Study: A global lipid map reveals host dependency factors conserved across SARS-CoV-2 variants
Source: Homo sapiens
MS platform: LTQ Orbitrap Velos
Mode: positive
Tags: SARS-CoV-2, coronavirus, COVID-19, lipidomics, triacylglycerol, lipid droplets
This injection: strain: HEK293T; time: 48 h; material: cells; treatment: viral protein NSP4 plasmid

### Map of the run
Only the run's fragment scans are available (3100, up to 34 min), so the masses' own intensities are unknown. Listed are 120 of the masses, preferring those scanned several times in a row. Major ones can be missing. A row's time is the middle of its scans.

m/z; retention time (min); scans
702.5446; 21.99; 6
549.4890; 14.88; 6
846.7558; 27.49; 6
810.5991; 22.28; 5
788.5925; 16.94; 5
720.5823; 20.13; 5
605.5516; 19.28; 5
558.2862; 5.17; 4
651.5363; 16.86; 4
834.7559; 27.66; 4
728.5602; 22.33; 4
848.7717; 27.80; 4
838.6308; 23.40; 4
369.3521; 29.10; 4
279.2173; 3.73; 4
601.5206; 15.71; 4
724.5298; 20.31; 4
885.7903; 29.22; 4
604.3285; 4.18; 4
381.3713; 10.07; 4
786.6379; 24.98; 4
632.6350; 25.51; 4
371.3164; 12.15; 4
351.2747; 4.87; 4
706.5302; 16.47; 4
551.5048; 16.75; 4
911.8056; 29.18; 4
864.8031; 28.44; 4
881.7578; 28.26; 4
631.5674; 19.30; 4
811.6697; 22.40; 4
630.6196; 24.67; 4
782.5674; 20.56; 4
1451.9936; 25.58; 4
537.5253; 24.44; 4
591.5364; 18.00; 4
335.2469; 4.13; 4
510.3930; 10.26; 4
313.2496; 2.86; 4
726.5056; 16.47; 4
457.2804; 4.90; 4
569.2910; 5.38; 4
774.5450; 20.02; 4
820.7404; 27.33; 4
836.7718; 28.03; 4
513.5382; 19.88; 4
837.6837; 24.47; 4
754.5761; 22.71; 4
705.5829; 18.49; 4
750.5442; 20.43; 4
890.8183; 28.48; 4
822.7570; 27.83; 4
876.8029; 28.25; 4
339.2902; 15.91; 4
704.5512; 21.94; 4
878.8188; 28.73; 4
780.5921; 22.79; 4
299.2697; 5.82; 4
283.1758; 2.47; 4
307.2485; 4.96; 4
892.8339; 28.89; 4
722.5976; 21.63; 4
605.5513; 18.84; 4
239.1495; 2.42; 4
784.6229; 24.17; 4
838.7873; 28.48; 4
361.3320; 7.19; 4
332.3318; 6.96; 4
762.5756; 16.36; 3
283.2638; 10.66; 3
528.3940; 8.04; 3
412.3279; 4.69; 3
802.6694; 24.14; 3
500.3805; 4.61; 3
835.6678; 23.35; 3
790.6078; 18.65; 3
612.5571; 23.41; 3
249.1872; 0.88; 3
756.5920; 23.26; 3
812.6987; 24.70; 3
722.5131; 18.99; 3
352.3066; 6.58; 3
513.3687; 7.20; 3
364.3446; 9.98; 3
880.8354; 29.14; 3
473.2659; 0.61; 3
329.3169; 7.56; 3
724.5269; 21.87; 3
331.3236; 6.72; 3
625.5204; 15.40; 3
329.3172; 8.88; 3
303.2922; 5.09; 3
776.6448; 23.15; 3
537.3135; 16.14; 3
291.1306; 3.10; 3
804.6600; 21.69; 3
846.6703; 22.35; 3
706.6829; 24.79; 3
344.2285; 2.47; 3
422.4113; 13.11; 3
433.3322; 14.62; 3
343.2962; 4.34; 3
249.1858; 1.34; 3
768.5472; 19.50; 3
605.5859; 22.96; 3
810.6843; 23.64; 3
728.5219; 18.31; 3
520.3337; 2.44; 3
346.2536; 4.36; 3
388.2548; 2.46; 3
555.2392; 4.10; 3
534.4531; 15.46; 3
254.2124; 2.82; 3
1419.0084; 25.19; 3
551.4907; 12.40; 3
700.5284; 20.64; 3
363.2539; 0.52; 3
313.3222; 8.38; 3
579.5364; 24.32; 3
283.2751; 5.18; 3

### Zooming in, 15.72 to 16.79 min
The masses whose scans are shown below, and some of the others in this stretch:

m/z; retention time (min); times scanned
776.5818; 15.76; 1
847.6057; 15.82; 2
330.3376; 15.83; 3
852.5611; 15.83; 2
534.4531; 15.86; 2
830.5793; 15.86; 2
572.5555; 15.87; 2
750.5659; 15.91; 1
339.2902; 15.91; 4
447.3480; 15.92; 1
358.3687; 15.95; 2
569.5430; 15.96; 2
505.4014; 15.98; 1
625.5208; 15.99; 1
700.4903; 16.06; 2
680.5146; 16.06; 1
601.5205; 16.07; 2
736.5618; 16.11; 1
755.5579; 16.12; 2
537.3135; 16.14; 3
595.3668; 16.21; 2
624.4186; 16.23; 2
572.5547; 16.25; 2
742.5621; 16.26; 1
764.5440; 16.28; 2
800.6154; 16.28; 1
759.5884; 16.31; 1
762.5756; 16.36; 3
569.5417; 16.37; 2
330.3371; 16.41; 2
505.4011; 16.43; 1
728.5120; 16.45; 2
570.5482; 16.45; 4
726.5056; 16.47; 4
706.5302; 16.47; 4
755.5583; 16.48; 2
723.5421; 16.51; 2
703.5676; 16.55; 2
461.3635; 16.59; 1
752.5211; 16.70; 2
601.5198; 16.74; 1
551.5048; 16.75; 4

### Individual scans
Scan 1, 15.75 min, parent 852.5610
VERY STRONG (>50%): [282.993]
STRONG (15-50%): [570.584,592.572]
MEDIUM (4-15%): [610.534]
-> Tentative composition C43H83NO13P+. A better scan would help confirm this.

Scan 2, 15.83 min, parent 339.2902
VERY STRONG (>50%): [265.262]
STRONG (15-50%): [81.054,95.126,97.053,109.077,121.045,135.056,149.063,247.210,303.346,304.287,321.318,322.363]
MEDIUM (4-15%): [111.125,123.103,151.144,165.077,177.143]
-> The ion is C21H39O3+. A better scan would help confirm this. Much of the strong signal is not assigned to this ion.

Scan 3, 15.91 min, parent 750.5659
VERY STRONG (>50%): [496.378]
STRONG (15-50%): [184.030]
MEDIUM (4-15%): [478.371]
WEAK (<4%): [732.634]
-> Ion C40H81NO9P+, likely [M+H]+ of C40H80NO9P; structure open. Class: Glycerophospholipids. A better scan would help confirm this.
Peaks: 184.030 C8H9O3P+• | 496.378 C25H55NO6P+

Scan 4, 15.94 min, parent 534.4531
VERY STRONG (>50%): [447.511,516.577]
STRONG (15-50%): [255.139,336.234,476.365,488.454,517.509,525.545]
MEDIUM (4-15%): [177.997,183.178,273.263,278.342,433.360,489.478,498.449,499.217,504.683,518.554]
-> Tentative composition C33H60NO4+. A better scan would help confirm this. Much of the strong signal is not assigned to this ion.

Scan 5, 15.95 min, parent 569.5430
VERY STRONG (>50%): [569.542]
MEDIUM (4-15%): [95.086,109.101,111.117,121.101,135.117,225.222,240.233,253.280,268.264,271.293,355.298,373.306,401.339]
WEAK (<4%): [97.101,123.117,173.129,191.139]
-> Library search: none. No formula scored well. Low-mass fragments fit 173.129 C8H17N2O2+, 135.117 C10H15+, 123.117 C9H15+, 121.101 C9H13+, 111.117 C8H15+, 109.101 C8H13+, 97.101 C7H13+, 95.086 C7H11+.

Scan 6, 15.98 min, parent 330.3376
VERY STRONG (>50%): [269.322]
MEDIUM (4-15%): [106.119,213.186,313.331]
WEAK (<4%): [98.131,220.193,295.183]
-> The ion is C20H44NO2+.
Peaks: 269.322 C19H41+

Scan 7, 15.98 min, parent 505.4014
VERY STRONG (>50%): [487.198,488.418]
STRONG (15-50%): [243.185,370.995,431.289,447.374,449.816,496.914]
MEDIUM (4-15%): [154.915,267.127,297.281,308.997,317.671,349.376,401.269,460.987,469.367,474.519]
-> Tentative composition C30H53N2O4+. A better scan would help confirm this. Much of the strong signal is not assigned to this ion.

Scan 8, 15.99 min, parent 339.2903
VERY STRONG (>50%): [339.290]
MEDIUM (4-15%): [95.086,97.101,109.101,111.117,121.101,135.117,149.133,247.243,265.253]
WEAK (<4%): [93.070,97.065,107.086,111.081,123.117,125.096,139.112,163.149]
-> The ion is C21H39O3+. May be an in-source fragment.
Peaks: 93.070 C7H9+ | 95.086 C7H11+ | 97.065 C6H9O+ | 97.101 C7H13+ | 107.086 C8H11+ | 109.101 C8H13+ | 111.081 C7H11O+ | 111.117 C8H15+ | 121.101 C9H13+ | 123.117 C9H15+ | 125.096 C8H13O+ | 135.117 C10H15+ | 139.112 C9H15O+ | 149.133 C11H17+ | 163.149 C12H19+ | 247.243 C18H31+ | 265.253 C18H33O+ | 339.290 C21H39O3+ (precursor)

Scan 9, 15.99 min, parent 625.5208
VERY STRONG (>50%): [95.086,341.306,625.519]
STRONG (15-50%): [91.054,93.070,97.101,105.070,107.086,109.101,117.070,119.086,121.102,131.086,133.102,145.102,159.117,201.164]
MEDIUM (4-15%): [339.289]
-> Tentative composition C41H69O4+.
Peaks: 91.054 C7H7+ | 93.070 C7H9+ | 95.086 C7H11+ | 97.101 C7H13+ | 105.070 C8H9+ | 107.086 C8H11+ | 109.101 C8H13+ | 117.070 C9H9+ | 119.086 C9H11+ | 121.102 C9H13+ | 131.086 C10H11+ | 133.102 C10H13+ | 145.102 C11H13+ | 159.117 C12H15+ | 201.164 C15H21+ | 341.306 C21H41O3+ | 625.519 C41H69O4+ (precursor)

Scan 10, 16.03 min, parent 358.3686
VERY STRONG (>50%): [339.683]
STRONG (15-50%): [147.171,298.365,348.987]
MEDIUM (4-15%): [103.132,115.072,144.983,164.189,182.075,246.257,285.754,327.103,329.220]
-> Tentative composition C22H48NO2+.

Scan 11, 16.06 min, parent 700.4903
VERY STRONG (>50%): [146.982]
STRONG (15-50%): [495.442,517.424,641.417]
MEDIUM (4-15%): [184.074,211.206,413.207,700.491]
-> C36H72NO8P, [M+Na]+: PC 28:0 or an isomer (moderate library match). Only the total of carbons and double bonds is known. Belongs to phosphatidylcholine.
Peaks: 146.982 C2H5NaO4P+ | 211.206 C14H27O+ | 413.207 C19H35NaO6P+ | 495.442 C31H59O4+ | 517.424 C31H58NaO4+ | 700.491 C36H72NNaO8P+ (precursor)

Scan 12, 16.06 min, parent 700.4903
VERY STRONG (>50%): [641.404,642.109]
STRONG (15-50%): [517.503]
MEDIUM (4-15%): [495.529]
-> The ion is C36H72NNaO8P+. A better scan would help confirm this.

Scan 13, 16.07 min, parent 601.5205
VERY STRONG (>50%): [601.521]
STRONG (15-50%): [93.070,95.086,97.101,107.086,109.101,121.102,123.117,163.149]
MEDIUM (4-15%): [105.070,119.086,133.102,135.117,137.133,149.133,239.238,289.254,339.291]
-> Ion C39H69O4+, likely [M+H-H2O]+ of C39H70O5; structure open. Class: Glycerolipids.
Peaks: 93.070 C7H9+ | 95.086 C7H11+ | 97.101 C7H13+ | 105.070 C8H9+ | 107.086 C8H11+ | 109.101 C8H13+ | 119.086 C9H11+ | 121.102 C9H13+ | 123.117 C9H15+ | 133.102 C10H13+ | 135.117 C10H15+ | 137.133 C10H17+ | 149.133 C11H17+ | 163.149 C12H19+ | 239.238 C16H31O+ | 289.254 C20H33O+ | 339.291 C21H39O3+ | 601.521 C39H69O4+ (precursor)

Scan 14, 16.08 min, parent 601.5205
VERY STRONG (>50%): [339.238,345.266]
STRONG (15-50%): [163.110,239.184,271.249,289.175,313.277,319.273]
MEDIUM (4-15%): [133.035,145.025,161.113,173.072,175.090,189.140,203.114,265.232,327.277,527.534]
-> The ion is C39H69O4+. A better scan would help confirm this. Much of the strong signal is not assigned to this ion.

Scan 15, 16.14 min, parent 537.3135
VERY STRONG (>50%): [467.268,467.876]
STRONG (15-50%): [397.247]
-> Tentative composition C33H46O4P+. A better scan would help confirm this.

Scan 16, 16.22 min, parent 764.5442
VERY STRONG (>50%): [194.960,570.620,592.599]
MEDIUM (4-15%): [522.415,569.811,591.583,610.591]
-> Tentative composition C40H79NO10P+. A better scan would help confirm this. Much of the strong signal is not assigned to this ion.

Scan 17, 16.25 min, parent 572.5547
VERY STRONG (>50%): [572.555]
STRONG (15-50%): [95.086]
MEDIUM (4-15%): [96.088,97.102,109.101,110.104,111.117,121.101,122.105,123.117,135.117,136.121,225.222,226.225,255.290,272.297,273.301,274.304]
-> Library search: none. No formula scored well. Low-mass fragments fit 135.117 C10H15+, 123.117 C9H15+, 121.101 C9H13+, 111.117 C8H15+, 109.101 C8H13+, 97.102 C7H13+, 95.086 C7H11+.

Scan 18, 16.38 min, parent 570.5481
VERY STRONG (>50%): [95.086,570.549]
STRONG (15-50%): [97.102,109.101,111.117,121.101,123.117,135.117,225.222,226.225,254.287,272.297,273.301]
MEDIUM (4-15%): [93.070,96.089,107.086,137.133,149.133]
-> Tentative composition C35H72NO4+. A better scan would help confirm this.
Peaks: 93.070 C7H9+ | 95.086 C7H11+ | 97.102 C7H13+ | 107.086 C8H11+ | 109.101 C8H13+ | 111.117 C8H15+ | 121.101 C9H13+ | 123.117 C9H15+ | 135.117 C10H15+ | 137.133 C10H17+ | 149.133 C11H17+ | 225.222 C15H29O+ | 570.549 C35H72NO4+ (precursor)

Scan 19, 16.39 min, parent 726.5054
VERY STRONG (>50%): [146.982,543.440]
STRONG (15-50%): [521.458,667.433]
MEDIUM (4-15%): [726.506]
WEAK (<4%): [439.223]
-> Ion C38H74NNaO8P+, likely [M+Na]+ of C38H74NO8P; structure open.
Peaks: 146.982 C2H5NaO4P+ | 521.458 C33H61O4+ | 543.440 C33H60NaO4+ | 667.433 C35H65NaO8P+ | 726.506 C38H74NNaO8P+ (precursor)

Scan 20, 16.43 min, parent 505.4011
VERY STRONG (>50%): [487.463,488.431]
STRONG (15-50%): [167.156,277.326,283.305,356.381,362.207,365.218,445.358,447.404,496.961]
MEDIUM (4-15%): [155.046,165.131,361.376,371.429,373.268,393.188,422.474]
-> Tentative composition C30H53N2O4+. A better scan would help confirm this. Much of the strong signal is not assigned to this ion.

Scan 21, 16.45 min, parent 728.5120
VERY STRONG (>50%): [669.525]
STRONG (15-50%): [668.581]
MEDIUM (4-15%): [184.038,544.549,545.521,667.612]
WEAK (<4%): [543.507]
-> Tentative composition C38H74NNaO8P+. What was isolated is the M+2 isotope of that ion.

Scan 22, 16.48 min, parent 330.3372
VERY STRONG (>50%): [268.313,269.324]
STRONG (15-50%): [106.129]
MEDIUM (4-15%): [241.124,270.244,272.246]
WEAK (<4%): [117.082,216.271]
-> Tentative composition C20H44NO2+. Much of the strong signal is not assigned to this ion.

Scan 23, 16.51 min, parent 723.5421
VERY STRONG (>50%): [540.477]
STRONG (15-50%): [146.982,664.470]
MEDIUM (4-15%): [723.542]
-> [M+Na]+ of SM 34:2;O2, C39H77N2O6P.
Peaks: 146.982 C2H5NaO4P+ | 540.477 C34H63NNaO2+ | 664.470 C36H68NNaO6P+ | 723.542 C39H77N2NaO6P+ (precursor)

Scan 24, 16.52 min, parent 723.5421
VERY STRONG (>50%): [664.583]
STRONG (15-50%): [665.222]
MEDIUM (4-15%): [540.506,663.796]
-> The ion is C39H77N2NaO6P+. A better scan would help confirm this. Much of the strong signal is not assigned to this ion.

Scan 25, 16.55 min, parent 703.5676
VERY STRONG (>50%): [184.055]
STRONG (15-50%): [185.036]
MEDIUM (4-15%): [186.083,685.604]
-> Tentative composition C47H75O4+. A better scan would help confirm this. Much of the strong signal is not assigned to this ion.

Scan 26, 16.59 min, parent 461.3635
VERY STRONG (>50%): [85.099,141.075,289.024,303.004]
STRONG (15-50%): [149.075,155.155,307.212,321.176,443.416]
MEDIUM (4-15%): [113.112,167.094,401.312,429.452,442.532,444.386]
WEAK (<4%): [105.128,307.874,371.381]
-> The ion is C29H49O4+. A better scan would help confirm this. Much of the strong signal is not assigned to this ion.

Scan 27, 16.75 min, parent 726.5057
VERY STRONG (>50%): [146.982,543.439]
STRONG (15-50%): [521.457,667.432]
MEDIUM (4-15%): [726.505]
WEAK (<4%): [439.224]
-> Ion C38H74NNaO8P+, likely [M+Na]+ of C38H74NO8P; structure open.
Peaks: 146.982 C2H5NaO4P+ | 521.457 C33H61O4+ | 543.439 C33H60NaO4+ | 667.432 C35H65NaO8P+ | 726.505 C38H74NNaO8P+ (precursor)

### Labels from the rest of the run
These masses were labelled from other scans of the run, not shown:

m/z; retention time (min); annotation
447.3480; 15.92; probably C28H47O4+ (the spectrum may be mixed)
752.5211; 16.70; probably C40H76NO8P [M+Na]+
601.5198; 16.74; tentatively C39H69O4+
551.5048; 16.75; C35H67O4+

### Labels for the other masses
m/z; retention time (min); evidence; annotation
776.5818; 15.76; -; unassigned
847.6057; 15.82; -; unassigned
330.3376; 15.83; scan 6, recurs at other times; C20H44NO2+ (perhaps background, or a peak's tail)
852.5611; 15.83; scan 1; tentatively C43H83NO13P+
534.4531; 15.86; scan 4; tentatively C33H60NO4+ (the spectrum may be mixed)
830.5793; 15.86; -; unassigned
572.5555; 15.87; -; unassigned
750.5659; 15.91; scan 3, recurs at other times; probably C40H80NO9P [M+H]+ (perhaps background, or a peak's tail)
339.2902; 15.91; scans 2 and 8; probably C21H39O3+ (the spectrum may be mixed)
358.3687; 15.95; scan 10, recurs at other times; tentatively C22H48NO2+ (perhaps background, or a peak's tail)
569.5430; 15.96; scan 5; unassigned
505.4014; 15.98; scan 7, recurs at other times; tentatively C30H53N2O4+ (the spectrum may be mixed) (perhaps background, or a peak's tail)
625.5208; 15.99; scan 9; tentatively C41H69O4+
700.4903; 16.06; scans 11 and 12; tentatively PC 28:0 or an isomer, C36H72NO8P [M+Na]+
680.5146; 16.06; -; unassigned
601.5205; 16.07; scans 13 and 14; probably C39H70O5 [M+H-H2O]+
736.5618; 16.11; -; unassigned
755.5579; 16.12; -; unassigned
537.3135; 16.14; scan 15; tentatively C33H46O4P+
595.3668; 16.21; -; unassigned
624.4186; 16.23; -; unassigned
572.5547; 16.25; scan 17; unassigned
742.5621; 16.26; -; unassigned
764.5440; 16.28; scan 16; tentatively C40H79NO10P+ (the spectrum may be mixed)
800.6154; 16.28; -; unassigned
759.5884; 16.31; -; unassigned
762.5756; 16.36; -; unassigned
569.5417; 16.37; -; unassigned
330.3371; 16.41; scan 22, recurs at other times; tentatively C20H44NO2+ (the spectrum may be mixed) (perhaps background, or a peak's tail)
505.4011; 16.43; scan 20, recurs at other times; tentatively C30H53N2O4+ (the spectrum may be mixed) (perhaps background, or a peak's tail)
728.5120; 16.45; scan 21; perhaps an isotope peak of C38H74NNaO8P+
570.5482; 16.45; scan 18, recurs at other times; tentatively C35H72NO4+ (perhaps background, or a peak's tail)
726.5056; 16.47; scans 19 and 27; probably C38H74NO8P [M+Na]+
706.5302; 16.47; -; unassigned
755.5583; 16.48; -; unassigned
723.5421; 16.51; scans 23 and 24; SM 34:2;O2, C39H77N2O6P [M+Na]+
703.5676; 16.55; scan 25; tentatively C47H75O4+ (the spectrum may be mixed)
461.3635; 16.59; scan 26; probably C29H49O4+ (the spectrum may be mixed)